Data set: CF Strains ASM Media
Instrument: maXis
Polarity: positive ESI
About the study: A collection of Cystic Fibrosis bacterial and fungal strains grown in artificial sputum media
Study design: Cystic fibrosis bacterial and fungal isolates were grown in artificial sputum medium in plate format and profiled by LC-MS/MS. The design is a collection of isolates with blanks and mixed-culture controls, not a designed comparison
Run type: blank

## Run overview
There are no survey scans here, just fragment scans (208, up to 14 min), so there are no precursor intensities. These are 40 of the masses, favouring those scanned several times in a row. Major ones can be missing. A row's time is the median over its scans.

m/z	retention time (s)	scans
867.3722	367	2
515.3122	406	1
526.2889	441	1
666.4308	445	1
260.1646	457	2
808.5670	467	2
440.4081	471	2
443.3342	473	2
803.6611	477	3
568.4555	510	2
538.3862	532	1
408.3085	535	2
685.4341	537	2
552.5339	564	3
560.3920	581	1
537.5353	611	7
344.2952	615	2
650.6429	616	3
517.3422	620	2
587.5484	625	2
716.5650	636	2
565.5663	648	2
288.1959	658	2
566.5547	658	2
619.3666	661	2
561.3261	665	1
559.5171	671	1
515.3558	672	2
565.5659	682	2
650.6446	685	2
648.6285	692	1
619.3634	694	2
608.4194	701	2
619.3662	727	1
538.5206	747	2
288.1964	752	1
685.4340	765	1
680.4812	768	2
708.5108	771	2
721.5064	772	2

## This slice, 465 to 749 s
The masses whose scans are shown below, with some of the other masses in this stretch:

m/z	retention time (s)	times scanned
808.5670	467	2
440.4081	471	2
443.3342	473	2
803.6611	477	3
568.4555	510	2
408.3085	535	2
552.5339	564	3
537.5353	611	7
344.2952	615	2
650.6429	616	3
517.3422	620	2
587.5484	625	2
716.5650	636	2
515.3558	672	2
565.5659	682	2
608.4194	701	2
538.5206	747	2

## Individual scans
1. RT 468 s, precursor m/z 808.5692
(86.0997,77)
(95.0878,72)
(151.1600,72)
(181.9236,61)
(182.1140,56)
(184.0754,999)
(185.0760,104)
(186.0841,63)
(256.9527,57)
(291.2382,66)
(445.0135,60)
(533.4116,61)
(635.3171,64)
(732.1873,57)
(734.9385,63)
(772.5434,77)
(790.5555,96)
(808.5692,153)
Ion formula C42H83NO11P+; adduct and structure open. Confidence 0.92. Likely class: Glycerophospholipids.
Peak formulas, by exact mass: 808.5692 = C42H83NO11P+ (precursor); 790.5555 = C42H81NO10P+ loss of H2O; 772.5434 = C42H79NO9P+ loss of 2 H2O; 184.0754 = C12H10NO+
Candidates, with the chance of each: 22% CCCCCCCCCCCCCCCC(=O)OCC(COP(=O)([O-])OCC[N+](C)(C)C)OC(=O)CCCCCCCC1OOC(CCCCCCCC)O1 as [M+H]+; 3% CCCCCCCCCCCCCCCC(=O)OCC(COP(=O)(O)OCC[N+](C)(C)C)OC(=O)CCCCCCCC1OOOC1CCCCCCCC as [M]+; 75% none of these

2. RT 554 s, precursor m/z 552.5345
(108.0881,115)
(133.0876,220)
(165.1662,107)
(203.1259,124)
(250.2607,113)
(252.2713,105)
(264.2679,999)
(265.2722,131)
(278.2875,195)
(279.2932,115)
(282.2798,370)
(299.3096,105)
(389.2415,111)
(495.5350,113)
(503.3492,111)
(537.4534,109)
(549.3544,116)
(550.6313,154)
ceramide; Cer 18:1;O2/17:0; C35H69NO3; [M+H]+. Double-bond positions are not determined.
Peak formulas, by exact mass: 282.2798 = C18H36NO+; 264.2679 = C18H34N+

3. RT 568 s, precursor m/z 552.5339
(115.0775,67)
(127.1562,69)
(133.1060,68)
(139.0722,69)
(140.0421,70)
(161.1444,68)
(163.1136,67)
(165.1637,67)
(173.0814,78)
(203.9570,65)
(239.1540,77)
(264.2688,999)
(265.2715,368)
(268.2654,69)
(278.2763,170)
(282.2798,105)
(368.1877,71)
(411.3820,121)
Fragments are those of a ceramide. Mass fits Cer 18:1;O2/17:0, C35H69NO3, as [M+H]+. Double-bond positions are not determined.
Peak formulas, by exact mass: 411.3820 = C26H51O3+ loss of C9H19N; 282.2798 = C18H36NO+; 268.2654 = C17H34NO+; 264.2688 = C18H34N+; 165.1637 = C12H21+

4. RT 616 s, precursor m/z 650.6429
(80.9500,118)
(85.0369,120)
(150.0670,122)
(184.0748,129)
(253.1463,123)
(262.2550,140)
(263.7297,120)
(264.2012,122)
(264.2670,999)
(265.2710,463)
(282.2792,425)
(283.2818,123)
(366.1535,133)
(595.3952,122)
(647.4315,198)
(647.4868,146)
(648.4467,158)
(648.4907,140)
Cer 18:1;O2/24:0, C42H83NO3, [M+H]+; ceramide by its class-specific fragments. Double-bond positions are not determined.
Peak formulas, by exact mass: 282.2792 = C18H36NO+; 264.2670 = C18H34N+; 262.2550 = C18H32N+

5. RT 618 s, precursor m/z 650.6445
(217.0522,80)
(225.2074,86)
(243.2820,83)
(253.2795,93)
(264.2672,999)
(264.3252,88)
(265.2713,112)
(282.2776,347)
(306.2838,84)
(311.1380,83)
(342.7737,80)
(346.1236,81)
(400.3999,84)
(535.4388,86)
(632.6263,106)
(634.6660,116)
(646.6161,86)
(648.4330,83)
The fragments point to ceramide: Cer 18:1;O2/24:0, C42H83NO3, [M+H]+. Double-bond positions are not determined.
Peak formulas, by exact mass: 282.2776 = C18H36NO+; 264.2672 = C18H34N+

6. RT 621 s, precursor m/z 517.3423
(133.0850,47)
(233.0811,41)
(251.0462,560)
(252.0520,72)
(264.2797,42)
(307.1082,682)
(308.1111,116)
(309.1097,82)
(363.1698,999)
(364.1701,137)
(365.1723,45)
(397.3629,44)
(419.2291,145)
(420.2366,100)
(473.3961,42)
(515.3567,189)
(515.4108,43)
Ion C31H50O4P+, likely [M+H]+ of C31H49O4P; structure open. Confidence 0.92. Likely class: Organic phosphoric acids and derivatives.
Peak formulas, by exact mass: 363.1698 = C20H28O4P+ loss of C11H22; 307.1082 = C16H20O4P+; 251.0462 = C12H12O4P+
Candidates for C31H49O4P [M+H]+, with the chance of each: 14% CC(C)OP(=O)(Oc1ccc(C(C)(C)C)cc1C(C)(C)C)Oc1ccc(C(C)(C)C)cc1C(C)(C)C (in silico); 6% CCCOP(=O)(Oc1ccc(C(C)(C)C)cc1C(C)(C)C)Oc1ccc(C(C)(C)C)cc1C(C)(C)C (in silico); 80% none of these

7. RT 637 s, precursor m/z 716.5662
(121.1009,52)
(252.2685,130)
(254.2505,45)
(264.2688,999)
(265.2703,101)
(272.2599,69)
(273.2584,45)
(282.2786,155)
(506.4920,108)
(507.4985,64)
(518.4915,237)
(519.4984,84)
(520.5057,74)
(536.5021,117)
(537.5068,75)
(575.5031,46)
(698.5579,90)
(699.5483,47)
Level 3: C40H77NO9 | [M+H]+ | HexCer 34:1;O3 or isomer. Only the total of carbons and double bonds is known. Class: hexosylceramide.
Peak formulas, by exact mass: 698.5579 = C40H76NO8+ loss of H2O; 536.5021 = C34H66NO3+ loss of C6H12O6; 520.5057 = C34H66NO2+ loss of C6H12O7; 518.4915 = C34H64NO2+ loss of C6H14O7; 506.4920 = C33H64NO2+; 282.2786 = C18H36NO+; 272.2599 = C16H34NO2+; 264.2688 = C18H34N+; 252.2685 = C17H34N+

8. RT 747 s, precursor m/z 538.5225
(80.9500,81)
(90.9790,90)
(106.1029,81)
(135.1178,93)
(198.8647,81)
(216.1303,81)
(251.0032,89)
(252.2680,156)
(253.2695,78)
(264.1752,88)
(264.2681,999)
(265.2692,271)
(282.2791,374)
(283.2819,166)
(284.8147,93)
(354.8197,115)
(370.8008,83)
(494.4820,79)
Cer 18:1;O2/16:0, C34H67NO3, [M+H]+; ceramide by its class-specific fragments. Double-bond positions are not determined.
Peak formulas, by exact mass: 282.2791 = C18H36NO+; 264.2681 = C18H34N+; 252.2680 = C17H34N+; 135.1178 = C10H15+

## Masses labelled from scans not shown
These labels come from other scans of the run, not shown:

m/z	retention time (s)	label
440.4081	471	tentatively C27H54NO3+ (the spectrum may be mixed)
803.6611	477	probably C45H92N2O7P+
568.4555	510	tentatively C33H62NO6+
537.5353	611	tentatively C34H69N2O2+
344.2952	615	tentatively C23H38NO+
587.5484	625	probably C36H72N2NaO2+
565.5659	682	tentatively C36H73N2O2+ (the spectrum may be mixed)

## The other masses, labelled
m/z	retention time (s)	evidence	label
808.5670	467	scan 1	C42H83NO11P+
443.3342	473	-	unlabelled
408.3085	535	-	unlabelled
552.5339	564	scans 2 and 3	Cer 18:1;O2/17:0, C35H69NO3 [M+H]+
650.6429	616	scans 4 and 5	Cer 18:1;O2/24:0, C42H83NO3 [M+H]+
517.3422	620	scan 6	probably C31H49O4P [M+H]+
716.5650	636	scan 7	tentatively HexCer 34:1;O3 or an isomer, C40H77NO9 [M+H]+
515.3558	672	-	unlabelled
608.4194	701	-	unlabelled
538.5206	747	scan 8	Cer 18:1;O2/16:0, C34H67NO3 [M+H]+